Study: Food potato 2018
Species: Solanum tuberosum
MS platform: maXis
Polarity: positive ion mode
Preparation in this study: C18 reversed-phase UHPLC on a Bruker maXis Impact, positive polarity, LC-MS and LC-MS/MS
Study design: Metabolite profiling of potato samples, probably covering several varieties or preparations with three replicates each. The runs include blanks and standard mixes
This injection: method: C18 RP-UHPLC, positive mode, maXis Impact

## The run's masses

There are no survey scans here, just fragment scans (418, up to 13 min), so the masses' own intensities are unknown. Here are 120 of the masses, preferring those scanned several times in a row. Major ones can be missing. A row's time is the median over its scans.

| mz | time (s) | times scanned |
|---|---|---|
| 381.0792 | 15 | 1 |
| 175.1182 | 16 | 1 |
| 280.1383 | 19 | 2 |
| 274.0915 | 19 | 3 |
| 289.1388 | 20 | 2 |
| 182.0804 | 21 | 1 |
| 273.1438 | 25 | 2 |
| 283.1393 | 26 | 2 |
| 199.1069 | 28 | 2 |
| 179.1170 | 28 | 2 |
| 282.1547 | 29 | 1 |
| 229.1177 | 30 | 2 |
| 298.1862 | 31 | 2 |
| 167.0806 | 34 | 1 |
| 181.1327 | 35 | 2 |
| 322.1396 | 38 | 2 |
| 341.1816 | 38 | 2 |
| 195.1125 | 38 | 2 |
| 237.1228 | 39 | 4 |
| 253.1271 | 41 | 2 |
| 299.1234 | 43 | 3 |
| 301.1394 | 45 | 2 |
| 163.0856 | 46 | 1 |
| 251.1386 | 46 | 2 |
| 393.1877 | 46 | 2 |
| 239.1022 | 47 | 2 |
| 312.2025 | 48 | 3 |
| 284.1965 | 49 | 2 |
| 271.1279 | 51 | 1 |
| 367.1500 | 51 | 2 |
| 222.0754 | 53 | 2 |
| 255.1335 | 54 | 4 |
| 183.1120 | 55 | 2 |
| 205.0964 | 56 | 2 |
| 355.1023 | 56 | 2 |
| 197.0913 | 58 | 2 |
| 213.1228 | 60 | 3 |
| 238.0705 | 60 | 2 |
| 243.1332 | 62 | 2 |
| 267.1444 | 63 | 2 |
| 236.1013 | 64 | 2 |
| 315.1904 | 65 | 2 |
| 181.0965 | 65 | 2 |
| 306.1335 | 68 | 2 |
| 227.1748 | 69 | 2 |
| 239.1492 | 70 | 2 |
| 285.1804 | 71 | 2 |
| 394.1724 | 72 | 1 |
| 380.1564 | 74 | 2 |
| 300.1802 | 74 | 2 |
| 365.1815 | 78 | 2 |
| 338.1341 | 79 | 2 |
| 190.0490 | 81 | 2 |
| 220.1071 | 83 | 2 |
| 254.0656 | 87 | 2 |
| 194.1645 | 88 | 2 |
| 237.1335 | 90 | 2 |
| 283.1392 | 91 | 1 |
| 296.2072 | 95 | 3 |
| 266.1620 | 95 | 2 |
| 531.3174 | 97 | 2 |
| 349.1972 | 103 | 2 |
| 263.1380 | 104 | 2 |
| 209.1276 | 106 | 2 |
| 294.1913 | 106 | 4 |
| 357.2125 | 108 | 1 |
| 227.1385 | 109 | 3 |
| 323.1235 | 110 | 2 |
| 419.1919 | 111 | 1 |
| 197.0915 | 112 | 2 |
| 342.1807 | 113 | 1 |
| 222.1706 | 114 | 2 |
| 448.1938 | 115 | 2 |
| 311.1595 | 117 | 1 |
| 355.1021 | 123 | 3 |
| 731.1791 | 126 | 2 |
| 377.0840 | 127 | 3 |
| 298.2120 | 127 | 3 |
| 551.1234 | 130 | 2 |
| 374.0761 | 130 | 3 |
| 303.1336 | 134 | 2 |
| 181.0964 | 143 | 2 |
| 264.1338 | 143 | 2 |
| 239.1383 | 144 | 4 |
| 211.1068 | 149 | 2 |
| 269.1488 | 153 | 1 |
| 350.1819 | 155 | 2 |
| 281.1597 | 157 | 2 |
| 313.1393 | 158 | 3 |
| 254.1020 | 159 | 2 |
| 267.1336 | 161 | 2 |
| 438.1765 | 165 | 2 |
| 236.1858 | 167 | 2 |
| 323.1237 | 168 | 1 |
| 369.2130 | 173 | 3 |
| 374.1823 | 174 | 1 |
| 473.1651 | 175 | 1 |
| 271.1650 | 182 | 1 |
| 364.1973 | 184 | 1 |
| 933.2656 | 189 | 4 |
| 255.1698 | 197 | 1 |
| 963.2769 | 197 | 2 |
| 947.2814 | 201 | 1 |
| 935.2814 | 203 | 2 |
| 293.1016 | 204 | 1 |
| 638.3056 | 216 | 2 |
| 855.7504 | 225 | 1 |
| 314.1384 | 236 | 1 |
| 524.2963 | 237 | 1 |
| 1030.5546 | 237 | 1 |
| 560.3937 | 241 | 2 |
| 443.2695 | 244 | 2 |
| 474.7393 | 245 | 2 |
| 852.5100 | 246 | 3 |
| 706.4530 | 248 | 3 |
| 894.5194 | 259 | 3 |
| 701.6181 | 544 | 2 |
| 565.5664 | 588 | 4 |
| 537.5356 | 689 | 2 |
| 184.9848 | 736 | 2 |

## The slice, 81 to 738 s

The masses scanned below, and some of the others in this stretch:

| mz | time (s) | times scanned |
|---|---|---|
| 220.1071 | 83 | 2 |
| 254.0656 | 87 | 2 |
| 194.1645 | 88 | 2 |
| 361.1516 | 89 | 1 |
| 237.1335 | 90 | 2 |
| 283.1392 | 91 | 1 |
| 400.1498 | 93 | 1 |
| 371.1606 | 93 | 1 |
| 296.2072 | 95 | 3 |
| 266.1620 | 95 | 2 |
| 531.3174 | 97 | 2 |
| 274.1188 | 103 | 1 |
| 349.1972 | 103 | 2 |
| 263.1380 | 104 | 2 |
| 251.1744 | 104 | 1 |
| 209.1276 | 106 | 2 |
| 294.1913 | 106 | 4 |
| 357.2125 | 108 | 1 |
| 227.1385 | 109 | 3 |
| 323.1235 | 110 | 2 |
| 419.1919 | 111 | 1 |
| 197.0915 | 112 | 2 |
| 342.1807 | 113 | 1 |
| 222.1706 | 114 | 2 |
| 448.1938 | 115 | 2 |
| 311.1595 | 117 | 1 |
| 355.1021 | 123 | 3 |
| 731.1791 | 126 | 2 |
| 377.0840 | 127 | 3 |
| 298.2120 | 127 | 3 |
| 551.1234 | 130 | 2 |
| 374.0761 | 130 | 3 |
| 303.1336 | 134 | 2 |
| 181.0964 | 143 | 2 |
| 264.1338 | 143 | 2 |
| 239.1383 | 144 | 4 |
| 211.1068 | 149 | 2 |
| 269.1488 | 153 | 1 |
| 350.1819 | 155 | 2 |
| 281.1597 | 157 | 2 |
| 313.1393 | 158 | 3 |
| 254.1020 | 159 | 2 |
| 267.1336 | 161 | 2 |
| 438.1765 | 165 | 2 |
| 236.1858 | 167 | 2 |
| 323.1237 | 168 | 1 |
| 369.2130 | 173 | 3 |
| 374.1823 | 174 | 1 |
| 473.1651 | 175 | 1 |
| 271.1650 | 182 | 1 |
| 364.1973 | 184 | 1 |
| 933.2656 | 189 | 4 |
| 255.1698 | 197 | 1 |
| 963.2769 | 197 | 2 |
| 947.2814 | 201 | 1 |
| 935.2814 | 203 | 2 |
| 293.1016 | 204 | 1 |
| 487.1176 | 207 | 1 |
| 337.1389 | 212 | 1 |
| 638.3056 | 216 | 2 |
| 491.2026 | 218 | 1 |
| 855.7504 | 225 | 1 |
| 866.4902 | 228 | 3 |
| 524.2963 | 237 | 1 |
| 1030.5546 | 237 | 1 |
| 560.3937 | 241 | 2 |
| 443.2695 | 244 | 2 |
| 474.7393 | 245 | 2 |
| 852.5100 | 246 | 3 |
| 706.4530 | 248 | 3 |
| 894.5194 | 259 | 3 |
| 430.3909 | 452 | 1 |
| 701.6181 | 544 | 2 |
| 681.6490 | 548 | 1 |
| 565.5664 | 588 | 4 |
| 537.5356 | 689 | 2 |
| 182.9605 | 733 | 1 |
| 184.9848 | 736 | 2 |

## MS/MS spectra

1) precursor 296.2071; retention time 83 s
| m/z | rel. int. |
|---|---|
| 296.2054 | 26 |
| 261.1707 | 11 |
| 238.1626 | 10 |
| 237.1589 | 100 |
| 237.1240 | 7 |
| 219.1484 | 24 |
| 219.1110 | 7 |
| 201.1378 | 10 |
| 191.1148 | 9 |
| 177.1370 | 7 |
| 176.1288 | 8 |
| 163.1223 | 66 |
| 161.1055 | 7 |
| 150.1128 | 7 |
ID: Neutral losses: H2O + NH3 to 261.1707.

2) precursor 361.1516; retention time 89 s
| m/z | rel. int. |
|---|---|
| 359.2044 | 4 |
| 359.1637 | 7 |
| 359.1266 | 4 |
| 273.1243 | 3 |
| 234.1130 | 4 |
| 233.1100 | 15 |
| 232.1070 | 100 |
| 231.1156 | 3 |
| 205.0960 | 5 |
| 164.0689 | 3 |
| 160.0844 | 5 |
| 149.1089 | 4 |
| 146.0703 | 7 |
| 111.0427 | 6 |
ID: Neutral losses: C5H7NO3 to 232.1070. Candidate ion formulas, none certain: C15H26N2O6P+, score 0.09.

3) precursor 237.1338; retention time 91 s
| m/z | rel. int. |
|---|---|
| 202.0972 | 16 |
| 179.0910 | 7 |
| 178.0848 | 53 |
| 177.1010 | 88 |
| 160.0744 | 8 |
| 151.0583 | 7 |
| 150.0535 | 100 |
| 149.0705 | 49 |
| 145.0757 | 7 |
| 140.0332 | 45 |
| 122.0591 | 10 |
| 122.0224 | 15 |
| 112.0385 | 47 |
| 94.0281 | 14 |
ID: Ion formula probably C11H17N4O2+. The call may need more than this one scan.
Assigned peaks:
  202.0972 = C11H12N3O+ loss of H2O + NH3
  178.0848 = C10H12NO2+ loss of CH5N3
  177.1010 = C10H13N2O+ loss of CH4N2O
  160.0744 = C10H10NO+ loss of CH7N3O
  150.0535 = C8H8NO2+ loss of C3H9N3
  149.0705 = C8H9N2O+ loss of C3H8N2O
  145.0757 = C9H9N2+ loss of C2H8N2O2
  122.0591 = C7H8NO+
  122.0224 = C6H4NO2+
  112.0385 = C5H6NO2+
  94.0281 = C5H4NO+

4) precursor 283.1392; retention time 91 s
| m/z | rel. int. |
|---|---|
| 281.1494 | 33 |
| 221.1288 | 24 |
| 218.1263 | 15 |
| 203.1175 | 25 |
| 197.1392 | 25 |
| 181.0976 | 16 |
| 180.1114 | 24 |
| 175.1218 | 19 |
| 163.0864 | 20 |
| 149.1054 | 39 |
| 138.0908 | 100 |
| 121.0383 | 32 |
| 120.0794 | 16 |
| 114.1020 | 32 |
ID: Neutral losses: C3H2O3 to 197.1392.

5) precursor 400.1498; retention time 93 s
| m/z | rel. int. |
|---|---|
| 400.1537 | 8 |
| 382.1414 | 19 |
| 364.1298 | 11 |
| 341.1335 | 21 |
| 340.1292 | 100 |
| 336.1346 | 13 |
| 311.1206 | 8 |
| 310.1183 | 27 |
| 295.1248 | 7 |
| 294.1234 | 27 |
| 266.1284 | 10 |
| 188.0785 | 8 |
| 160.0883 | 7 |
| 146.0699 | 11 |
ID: C20H22N3O6+; most likely C20H21N3O6 as [M+H]+. No structure assigned.
Assigned peaks:
  364.1298 = C20H18N3O4+ loss of 2 H2O
  340.1292 = C18H18N3O4+ loss of C2H4O2
  336.1346 = C19H18N3O3+ loss of CH2O2 + H2O
  310.1183 = C17H16N3O3+ loss of C3H6O3
  294.1234 = C17H16N3O2+
  266.1284 = C16H16N3O+
  146.0699 = C8H8N3+

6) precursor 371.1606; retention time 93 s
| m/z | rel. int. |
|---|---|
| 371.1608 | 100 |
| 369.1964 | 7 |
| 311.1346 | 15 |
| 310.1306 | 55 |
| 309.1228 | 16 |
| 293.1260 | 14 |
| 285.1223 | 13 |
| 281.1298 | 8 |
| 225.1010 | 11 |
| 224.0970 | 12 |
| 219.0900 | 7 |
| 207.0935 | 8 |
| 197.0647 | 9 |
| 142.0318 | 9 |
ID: Neutral losses: C6H10O4 to 225.1010.

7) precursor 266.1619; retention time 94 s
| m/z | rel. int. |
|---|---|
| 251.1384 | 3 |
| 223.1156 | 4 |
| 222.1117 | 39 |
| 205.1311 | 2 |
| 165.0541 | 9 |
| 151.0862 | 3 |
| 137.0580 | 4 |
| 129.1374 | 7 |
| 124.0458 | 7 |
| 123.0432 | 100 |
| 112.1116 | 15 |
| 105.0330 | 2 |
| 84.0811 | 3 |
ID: Small ions: 129.1374 C7H17N2+, 112.1116 C7H14N+. Candidate ion formulas, none certain: C12H20N5O2+, score 0.13.

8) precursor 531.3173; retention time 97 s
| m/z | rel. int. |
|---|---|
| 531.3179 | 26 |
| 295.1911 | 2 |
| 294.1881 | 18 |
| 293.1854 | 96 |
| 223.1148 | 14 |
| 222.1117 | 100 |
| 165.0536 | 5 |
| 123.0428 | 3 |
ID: [M+H]+ of C28H42N4O6, probably Kukoamine A, O=C(CCc1ccc(O)c(O)c1)NCCCNCCCCNCCCNC(=O)CCc1ccc(O)c(O)c1. Class: Phenols.
Assigned peaks:
  531.3179 = precursor
  222.1117 = C12H16NO3+
  165.0536 = C9H9O3+
Chance of each structure for C28H42N4O6 [M+H]+:
  Kukoamine A, O=C(CCc1ccc(O)c(O)c1)NCCCNCCCCNCCCNC(=O)CCc1ccc(O)c(O)c1: 80%
  Kukoamine B, NCCCN(CCCCNCCCNC(=O)CCc1ccc(O)c(O)c1)C(=O)CCc1ccc(O)c(O)c1: 14%
  other: 6%

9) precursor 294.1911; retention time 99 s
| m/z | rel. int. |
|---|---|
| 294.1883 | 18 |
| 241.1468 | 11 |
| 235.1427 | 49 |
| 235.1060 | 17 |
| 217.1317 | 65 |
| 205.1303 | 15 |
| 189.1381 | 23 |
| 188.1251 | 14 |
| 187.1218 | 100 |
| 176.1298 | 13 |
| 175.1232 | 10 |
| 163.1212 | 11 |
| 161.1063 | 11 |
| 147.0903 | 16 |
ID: C14H24N5O2+; most likely C14H23N5O2 as [M+H]+. No structure assigned. This scan alone may not settle the call.
Assigned peaks:
  294.1883 = precursor
  235.1427 = C13H19N2O2+ loss of CH5N3
  217.1317 = C13H17N2O+ loss of CH7N3O
  189.1381 = C12H17N2+
  187.1218 = C12H15N2+
  175.1232 = C11H15N2+
  163.1212 = C10H15N2+
  161.1063 = C10H13N2+
  147.0903 = C9H11N2+

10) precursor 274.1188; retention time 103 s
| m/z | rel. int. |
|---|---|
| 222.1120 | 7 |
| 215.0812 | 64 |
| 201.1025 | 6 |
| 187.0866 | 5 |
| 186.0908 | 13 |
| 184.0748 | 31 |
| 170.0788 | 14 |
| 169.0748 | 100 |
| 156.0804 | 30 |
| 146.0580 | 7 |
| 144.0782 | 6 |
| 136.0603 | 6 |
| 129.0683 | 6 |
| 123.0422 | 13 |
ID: Candidate ion formulas, none certain: C14H16N3O3+, score 0.66. The first would be C14H15N3O3 as [M+H]+. Under C14H16N3O3+: fragments: 215.0812 C12H11N2O2+, 201.1025 C12H13N2O+, 187.0866 C11H11N2O+, 186.0908 C12H12NO+, 184.0748 C12H10NO+, 169.0748 C11H9N2+, 156.0804 C11H10N+, 146.0580 C9H8NO+, 129.0683 C10H9+, 123.0422 C7H7O2+.

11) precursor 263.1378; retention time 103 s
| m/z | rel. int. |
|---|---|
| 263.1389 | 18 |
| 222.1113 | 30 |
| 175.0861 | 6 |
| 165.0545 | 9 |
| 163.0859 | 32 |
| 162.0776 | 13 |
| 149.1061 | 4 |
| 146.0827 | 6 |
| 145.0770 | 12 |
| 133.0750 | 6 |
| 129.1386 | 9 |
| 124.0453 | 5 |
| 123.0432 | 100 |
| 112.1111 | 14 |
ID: Ion formula probably C14H19N2O3+.
Assigned peaks:
  263.1389 = precursor
  222.1113 = C12H16NO3+ loss of C2H3N
  175.0861 = C10H11N2O+ loss of C4H8O2
  165.0545 = C9H9O3+ loss of C5H10N2
  163.0859 = C9H11N2O+
  133.0750 = C8H9N2+
  123.0432 = C7H7O2+
  112.1111 = C7H14N+

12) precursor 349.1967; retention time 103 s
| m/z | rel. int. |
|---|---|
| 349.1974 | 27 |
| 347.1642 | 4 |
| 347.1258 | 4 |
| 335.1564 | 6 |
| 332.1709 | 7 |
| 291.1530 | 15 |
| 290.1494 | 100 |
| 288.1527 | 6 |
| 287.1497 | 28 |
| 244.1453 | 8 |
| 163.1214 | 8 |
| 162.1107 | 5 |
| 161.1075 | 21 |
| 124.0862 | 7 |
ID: No confident match or formula.

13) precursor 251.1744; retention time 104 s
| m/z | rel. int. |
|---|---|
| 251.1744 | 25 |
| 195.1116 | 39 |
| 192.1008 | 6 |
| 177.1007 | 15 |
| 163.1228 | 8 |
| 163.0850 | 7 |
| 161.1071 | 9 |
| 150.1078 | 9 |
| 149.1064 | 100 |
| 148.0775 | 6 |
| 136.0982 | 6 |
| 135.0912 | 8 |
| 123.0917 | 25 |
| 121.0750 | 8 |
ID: C14H23N2O2+; most likely C14H22N2O2 as [M+H]+. No structure assigned.
Assigned peaks:
  251.1744 = precursor
  195.1116 = C10H15N2O2+ loss of C4H8
  192.1008 = C11H14NO2+ loss of C3H9N
  177.1007 = C10H13N2O+ loss of C4H10O
  163.1228 = C10H15N2+ loss of C4H8O2
  163.0850 = C9H11N2O+ loss of C5H12O
  161.1071 = C10H13N2+ loss of C4H10O2
  149.1064 = C9H13N2+
  135.0912 = C8H11N2+
  123.0917 = C7H11N2+
  121.0750 = C7H9N2+
Chance of each structure for C14H22N2O2 [M+H]+:
  4-[6-(dimethylamino)-3-pyridinyl]-2,2-dimethyloxan-4-ol, CN(C)c1ccc(C2(O)CCOC(C)(C)C2)cn1: 13%
  other: 87%

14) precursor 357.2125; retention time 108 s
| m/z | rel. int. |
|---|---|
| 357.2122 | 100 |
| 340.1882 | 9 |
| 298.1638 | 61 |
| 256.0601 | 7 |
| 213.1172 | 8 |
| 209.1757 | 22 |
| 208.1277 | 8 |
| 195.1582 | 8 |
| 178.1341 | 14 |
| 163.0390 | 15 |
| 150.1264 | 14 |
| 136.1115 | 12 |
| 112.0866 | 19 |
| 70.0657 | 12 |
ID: C16H29N4O5+; most likely C16H28N4O5 as [M+H]+. No structure assigned.
Assigned peaks:
  357.2122 = precursor
  298.1638 = C15H24NO5+ loss of CH5N3
  213.1172 = C5H17N4O5+
  209.1757 = C11H21N4+
  208.1277 = C7H18N3O4+
  195.1582 = C10H19N4+
  163.0390 = C9H7O3+
  150.1264 = C10H16N+
  136.1115 = C9H14N+
  112.0866 = C5H10N3+
  70.0657 = C4H8N+

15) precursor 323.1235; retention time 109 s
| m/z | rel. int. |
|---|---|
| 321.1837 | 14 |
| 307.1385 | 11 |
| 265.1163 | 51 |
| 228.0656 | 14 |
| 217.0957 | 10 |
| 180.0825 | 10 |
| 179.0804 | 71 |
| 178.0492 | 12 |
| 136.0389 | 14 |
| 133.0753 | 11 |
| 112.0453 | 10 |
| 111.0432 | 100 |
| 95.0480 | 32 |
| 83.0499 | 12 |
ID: Ion formula probably C15H19N2O6+.
Assigned peaks:
  265.1163 = C13H17N2O4+ loss of C2H2O2
  228.0656 = C13H10NO3+
  217.0957 = C12H13N2O2+
  179.0804 = C9H11N2O2+
  178.0492 = C9H8NO3+
  136.0389 = C7H6NO2+
  133.0753 = C8H9N2+
  111.0432 = C6H7O2+
  95.0480 = C6H7O+
  83.0499 = C5H7O+

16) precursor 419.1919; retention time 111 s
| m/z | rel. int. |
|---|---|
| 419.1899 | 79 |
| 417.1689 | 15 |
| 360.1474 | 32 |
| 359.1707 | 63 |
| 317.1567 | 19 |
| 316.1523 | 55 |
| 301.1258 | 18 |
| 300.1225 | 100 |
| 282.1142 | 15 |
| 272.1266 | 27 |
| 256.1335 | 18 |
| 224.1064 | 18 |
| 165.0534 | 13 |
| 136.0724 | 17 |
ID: Neutral losses: C2H4O2 to 359.1707.

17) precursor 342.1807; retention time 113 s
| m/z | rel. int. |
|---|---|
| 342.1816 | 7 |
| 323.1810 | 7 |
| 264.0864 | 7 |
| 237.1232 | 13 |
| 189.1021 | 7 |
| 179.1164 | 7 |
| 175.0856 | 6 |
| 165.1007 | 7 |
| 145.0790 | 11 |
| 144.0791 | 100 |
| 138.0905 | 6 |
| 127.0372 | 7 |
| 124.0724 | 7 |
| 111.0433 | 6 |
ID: C19H24N3O3+; most likely C19H23N3O3 as [M+H]+. No structure assigned.
Assigned peaks:
  342.1816 = precursor
  237.1232 = C12H17N2O3+
  189.1021 = C11H13N2O+
  179.1164 = C10H15N2O+
  175.0856 = C10H11N2O+
  165.1007 = C9H13N2O+
  144.0791 = C10H10N+
  138.0905 = C8H12NO+
  127.0372 = C6H7O3+
  111.0433 = C6H7O2+

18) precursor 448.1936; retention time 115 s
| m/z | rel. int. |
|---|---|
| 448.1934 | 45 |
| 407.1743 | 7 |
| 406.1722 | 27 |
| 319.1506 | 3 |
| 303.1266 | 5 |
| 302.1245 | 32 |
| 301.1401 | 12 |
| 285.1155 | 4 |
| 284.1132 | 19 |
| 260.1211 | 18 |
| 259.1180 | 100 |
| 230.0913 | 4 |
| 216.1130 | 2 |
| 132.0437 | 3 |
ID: Tentatively NC1=NC2NCC(CNc3ccc(C(=O)NC(CCC(=O)O)C(=O)O)cc3)NC2C(=O)N1 (C19H25N7O6, [M+H]+). Class: Carboxylic acids and derivatives.
Assigned peaks:
  448.1934 = precursor
  406.1722 = C18H24N5O6+ loss of CH2N2
  302.1245 = C14H16N5O3+
Chance of each structure for C19H25N7O6 [M+H]+:
  NC1=NC2NCC(CNc3ccc(C(=O)NC(CCC(=O)O)C(=O)O)cc3)NC2C(=O)N1: 59%
  other: 41%

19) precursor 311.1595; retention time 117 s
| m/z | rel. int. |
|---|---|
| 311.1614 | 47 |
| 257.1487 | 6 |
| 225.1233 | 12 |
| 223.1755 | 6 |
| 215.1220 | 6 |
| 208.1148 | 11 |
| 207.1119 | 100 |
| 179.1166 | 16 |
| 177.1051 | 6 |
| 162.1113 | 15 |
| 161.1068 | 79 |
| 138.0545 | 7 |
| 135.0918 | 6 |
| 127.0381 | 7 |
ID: Neutral losses: C5H8O4 to 179.1166. Candidate ion formulas, none certain: C15H23N2O5+, score 0.41.

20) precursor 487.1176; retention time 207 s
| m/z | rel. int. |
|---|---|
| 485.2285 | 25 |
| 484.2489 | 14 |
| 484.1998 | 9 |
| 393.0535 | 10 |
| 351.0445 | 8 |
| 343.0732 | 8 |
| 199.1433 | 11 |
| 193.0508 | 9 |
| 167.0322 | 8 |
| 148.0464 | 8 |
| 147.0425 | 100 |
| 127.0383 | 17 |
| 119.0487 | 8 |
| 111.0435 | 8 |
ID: Candidate ion formulas, none certain: C19H23N2O13+, score 0.10.

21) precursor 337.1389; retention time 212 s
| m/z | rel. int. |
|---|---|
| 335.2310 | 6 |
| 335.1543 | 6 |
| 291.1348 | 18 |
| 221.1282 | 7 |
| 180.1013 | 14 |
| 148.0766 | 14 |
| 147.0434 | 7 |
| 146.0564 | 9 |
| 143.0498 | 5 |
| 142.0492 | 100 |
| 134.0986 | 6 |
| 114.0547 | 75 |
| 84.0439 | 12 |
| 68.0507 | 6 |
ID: Small ions: 142.0492 C6H8NO3+, 114.0547 C5H8NO2+, 84.0439 C4H6NO+.

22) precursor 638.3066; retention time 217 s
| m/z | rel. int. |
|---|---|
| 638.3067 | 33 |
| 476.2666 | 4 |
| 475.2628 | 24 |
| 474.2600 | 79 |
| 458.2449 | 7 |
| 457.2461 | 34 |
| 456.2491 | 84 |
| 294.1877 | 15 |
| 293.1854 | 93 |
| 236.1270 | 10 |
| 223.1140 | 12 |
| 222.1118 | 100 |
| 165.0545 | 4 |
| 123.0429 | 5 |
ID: Tentatively O=C(CCc1ccc(O)c(O)c1)NCCCCN(CCCNC(=O)CCc1ccc(O)c(O)c1)C(=O)CCc1ccc(O)c(O)c1 (C34H43N3O9, [M+H]+). Class: Phenols.
Assigned peaks:
  638.3067 = precursor
  457.2461 = C29H33N2O3+
  236.1270 = C13H18NO3+
  222.1118 = C12H16NO3+
  165.0545 = C9H9O3+
  123.0429 = C7H7O2+
Chance of each structure for C34H43N3O9 [M+H]+:
  O=C(CCc1ccc(O)c(O)c1)NCCCCN(CCCNC(=O)CCc1ccc(O)c(O)c1)C(=O)CCc1ccc(O)c(O)c1: 59%
  other: 41%

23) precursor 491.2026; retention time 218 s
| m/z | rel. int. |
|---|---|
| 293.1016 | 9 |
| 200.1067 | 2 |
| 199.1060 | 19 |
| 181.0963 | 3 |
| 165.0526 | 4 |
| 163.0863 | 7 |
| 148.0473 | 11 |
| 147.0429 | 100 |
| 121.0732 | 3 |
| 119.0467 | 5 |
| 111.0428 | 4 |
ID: Candidate ion formulas, none certain: C24H31N2O9+, score 0.09.

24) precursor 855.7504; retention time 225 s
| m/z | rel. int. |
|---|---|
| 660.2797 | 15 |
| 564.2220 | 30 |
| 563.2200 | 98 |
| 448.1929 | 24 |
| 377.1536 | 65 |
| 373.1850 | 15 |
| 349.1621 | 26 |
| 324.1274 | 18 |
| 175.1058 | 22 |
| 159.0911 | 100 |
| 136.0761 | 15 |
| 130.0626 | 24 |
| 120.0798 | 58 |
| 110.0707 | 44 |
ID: Unassigned.

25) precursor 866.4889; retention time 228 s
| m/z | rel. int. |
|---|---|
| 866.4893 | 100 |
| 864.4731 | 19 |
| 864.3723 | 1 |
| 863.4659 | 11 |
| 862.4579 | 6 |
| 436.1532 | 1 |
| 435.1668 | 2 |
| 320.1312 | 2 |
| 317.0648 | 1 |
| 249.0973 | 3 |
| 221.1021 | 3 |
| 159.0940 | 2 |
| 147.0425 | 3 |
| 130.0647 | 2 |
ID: Ion formula probably C45H72NO15+. This ion alone may not settle the call.

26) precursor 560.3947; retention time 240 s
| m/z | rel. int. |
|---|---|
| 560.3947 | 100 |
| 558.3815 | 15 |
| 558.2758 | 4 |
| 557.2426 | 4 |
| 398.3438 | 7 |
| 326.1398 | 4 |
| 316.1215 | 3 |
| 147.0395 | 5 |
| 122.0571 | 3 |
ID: Ion formula probably C33H54NO6+. This scan alone may not settle the call.

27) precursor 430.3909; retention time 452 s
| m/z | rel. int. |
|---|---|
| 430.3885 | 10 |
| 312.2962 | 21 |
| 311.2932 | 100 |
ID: Tentatively bis(2-hydroxyethyl)-methyl-(2-octadecanoyloxyethyl)azanium, CCCCCCCCCCCCCCCCCC(=O)OCC[N+](C)(CCO)CCO or a related isomer (C25H52NO4, [M]+).
Assigned peaks:
  430.3885 = precursor
  311.2932 = C20H39O2+

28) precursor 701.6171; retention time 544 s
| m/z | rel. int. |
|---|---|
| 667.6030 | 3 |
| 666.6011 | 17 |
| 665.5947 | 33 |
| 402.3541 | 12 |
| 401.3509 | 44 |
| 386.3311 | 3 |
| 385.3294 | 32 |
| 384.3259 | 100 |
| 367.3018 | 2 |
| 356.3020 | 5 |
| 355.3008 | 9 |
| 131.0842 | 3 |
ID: Ion formula probably C44H81N2O4+. Class: Fatty Acyls.
Assigned peaks:
  665.5947 = C44H77N2O2+ loss of 2 H2O
  401.3509 = C26H45N2O+
  384.3259 = C26H42NO+
  355.3008 = C25H39O+
Chance of each structure for C44H80N2O4 [M+H]+:
  CCCCCCC(O)CCCCCCCCCCC(=O)NCc1cccc(CNC(=O)CCCCCCCCCCC(O)CCCCCC)c1: 28%
  CCCCCCC(O)CCCCCCCCCCC(=O)NCc1ccc(CNC(=O)CCCCCCCCCCC(O)CCCCCC)cc1: 17%
  CCCCCCCC(O)CCCCCCCCCC(=O)NCc1cccc(CNC(=O)CCCCCCCCCC(O)CCCCCCC)c1: 3%
  other: 52%

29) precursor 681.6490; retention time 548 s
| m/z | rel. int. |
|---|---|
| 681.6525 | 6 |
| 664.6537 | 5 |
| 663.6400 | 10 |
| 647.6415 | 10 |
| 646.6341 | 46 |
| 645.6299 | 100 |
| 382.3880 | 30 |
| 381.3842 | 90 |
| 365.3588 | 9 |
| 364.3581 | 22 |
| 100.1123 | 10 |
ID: Tentatively CCCCCCC(O)CCCCCCCCCCC(=O)NCCCCCCNC(=O)CCCCCCCCCCC(O)CCCCCC or a related isomer (C42H84N2O4, [M+H]+). Class: Fatty Acyls.
Assigned peaks:
  681.6525 = precursor
  663.6400 = C42H83N2O3+ loss of H2O
  645.6299 = C42H81N2O2+ loss of 2 H2O
  381.3842 = C24H49N2O+
  364.3581 = C24H46NO+
  100.1123 = C6H14N+

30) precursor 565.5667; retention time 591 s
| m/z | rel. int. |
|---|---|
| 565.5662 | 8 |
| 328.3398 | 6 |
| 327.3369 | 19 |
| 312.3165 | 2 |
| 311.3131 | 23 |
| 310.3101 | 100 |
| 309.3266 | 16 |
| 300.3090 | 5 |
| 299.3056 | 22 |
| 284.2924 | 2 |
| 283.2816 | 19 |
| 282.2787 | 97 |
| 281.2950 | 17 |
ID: Likely N-[2-(hexadecanoylamino)ethyl]octadecanamide, CCCCCCCCCCCCCCCCCC(=O)NCCNC(=O)CCCCCCCCCCCCCCC or a close isomer (C36H72N2O2, [M+H]+). Class: Fatty Acyls.
Assigned peaks:
  565.5662 = precursor
  327.3369 = C20H43N2O+
  310.3101 = C20H40NO+
  309.3266 = C20H41N2+
  299.3056 = C18H39N2O+
  282.2787 = C18H36NO+
  281.2950 = C18H37N2+

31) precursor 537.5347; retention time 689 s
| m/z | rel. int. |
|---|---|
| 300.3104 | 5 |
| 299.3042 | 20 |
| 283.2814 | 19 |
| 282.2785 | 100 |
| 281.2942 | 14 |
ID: Tentatively N-[2-(hexadecanoylamino)ethyl]hexadecanamide, CCCCCCCCCCCCCCCC(=O)NCCNC(=O)CCCCCCCCCCCCCCC or a related isomer (C34H68N2O2, [M+H]+). Class: Fatty Acyls.
Assigned peaks:
  299.3042 = C18H39N2O+
  282.2785 = C18H36NO+
  281.2942 = C18H37N2+

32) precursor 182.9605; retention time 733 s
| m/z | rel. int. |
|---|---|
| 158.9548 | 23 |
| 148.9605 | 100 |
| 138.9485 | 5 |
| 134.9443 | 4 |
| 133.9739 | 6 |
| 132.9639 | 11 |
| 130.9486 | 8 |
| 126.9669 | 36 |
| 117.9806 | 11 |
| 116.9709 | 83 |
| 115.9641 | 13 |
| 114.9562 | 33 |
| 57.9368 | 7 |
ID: Likely inorganic or metal-containing ion.

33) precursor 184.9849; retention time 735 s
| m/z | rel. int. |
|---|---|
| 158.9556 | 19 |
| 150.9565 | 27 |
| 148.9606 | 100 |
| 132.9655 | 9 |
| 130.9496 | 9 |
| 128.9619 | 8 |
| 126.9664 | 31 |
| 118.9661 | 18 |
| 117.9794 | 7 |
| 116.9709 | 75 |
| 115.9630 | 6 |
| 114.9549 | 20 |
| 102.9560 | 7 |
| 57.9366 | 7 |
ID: Likely inorganic or metal-containing ion.

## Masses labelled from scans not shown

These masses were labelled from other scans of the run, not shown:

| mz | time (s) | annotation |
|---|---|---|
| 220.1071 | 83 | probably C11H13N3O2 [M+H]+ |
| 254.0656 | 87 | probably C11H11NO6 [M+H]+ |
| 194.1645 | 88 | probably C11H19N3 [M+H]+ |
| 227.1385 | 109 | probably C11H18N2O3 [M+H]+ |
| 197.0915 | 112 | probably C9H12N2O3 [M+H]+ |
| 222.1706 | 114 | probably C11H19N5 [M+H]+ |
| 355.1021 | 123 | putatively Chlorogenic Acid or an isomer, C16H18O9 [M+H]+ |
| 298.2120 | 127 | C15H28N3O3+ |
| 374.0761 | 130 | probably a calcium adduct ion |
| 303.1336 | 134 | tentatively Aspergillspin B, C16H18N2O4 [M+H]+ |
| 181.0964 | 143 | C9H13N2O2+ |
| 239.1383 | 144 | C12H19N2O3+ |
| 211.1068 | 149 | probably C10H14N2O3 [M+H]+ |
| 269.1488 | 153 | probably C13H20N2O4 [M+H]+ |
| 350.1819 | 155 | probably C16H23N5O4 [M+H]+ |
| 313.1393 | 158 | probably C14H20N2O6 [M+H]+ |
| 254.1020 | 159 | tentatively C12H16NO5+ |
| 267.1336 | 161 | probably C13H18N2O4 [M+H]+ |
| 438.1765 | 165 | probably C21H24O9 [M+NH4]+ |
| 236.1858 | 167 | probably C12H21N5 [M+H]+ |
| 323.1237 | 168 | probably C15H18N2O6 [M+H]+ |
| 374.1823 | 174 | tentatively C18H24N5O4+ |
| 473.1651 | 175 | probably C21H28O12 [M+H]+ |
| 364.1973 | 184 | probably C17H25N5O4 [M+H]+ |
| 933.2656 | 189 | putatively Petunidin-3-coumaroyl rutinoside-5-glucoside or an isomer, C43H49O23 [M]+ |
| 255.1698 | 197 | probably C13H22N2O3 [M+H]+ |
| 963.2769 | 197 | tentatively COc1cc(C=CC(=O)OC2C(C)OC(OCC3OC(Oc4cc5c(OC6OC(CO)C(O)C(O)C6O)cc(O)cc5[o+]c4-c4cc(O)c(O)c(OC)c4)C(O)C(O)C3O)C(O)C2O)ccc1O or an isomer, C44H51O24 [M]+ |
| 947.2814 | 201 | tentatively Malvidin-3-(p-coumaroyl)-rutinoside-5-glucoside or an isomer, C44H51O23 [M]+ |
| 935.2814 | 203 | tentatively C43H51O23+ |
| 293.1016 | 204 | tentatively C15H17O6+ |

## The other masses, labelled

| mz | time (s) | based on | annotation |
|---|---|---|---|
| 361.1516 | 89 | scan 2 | unlabelled |
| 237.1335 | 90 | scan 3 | tentatively C11H17N4O2+ |
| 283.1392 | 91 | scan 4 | unlabelled |
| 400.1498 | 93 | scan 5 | probably C20H21N3O6 [M+H]+ |
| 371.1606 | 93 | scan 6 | unlabelled |
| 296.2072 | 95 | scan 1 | unlabelled |
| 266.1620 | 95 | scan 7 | unlabelled |
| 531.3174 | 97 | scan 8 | likely Kukoamine A, C28H42N4O6 [M+H]+ |
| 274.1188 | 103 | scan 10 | unlabelled |
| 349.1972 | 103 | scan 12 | unlabelled |
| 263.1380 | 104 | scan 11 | tentatively C14H19N2O3+ |
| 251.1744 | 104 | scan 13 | probably C14H22N2O2 [M+H]+ |
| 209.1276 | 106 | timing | probably [M+H-H2O]+ of the molecule that gives 227.1385 (C11H18N2O3) |
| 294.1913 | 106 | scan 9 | probably C14H23N5O2 [M+H]+ |
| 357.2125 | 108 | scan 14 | probably C16H28N4O5 [M+H]+ |
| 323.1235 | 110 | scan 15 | tentatively C15H19N2O6+ |
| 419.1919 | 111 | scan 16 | unlabelled |
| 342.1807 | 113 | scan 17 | probably C19H23N3O3 [M+H]+ |
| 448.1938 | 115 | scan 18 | tentatively NC1=NC2NCC(CNc3ccc(C(=O)NC(CCC(=O)O)C(=O)O)cc3)NC2C(=O)N1, C19H25N7O6 [M+H]+ |
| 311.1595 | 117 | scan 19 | unlabelled |
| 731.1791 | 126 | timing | probably [2M+Na]+ of the molecule that gives 355.1021 (putatively Chlorogenic Acid or an isomer) |
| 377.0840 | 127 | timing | probably [M+Na]+ of the molecule that gives 355.1021 (putatively Chlorogenic Acid or an isomer) |
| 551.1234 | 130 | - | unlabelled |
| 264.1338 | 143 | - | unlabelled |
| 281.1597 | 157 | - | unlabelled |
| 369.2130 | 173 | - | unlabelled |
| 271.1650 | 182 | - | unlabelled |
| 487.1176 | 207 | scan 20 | unlabelled |
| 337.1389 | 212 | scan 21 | unlabelled |
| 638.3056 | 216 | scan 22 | tentatively O=C(CCc1ccc(O)c(O)c1)NCCCCN(CCCNC(=O)CCc1ccc(O)c(O)c1)C(=O)CCc1ccc(O)c(O)c1, C34H43N3O9 [M+H]+ |
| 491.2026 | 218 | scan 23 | unlabelled |
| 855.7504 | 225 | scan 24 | unlabelled |
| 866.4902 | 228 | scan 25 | tentatively C45H72NO15+ |
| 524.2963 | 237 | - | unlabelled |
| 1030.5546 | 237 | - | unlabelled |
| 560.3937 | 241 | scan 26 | tentatively C33H54NO6+ |
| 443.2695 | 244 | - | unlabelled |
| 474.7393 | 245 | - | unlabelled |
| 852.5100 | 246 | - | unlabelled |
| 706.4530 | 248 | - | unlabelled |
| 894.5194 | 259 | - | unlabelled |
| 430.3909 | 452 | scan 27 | tentatively bis(2-hydroxyethyl)-methyl-(2-octadecanoyloxyethyl)azanium or an isomer, C25H52NO4 [M]+, usually a lab contaminant |
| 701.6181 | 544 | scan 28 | tentatively C44H81N2O4+ |
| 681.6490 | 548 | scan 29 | tentatively CCCCCCC(O)CCCCCCCCCCC(=O)NCCCCCCNC(=O)CCCCCCCCCCC(O)CCCCCC or an isomer, C42H84N2O4 [M+H]+, usually a lab contaminant |
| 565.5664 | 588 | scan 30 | likely N-[2-(hexadecanoylamino)ethyl]octadecanamide or an isomer, C36H72N2O2 [M+H]+, usually a lab contaminant |
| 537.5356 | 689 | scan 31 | tentatively N-[2-(hexadecanoylamino)ethyl]hexadecanamide or an isomer, C34H68N2O2 [M+H]+, usually a lab contaminant |
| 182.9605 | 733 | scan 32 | probably an inorganic or metal-containing ion |
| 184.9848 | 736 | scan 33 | probably an inorganic or metal-containing ion |

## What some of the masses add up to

- At 109 s, 2 masses probably come from one molecule, C11H18N2O3: 227.1385 [M+H]+ and 209.1276 [M+H-H2O]+.
- At 123 s, 3 masses probably come from one molecule, putatively Chlorogenic Acid or an isomer (C16H18O9): 355.1021 [M+H]+, 377.0840 [M+Na]+ and 731.1791 [2M+Na]+.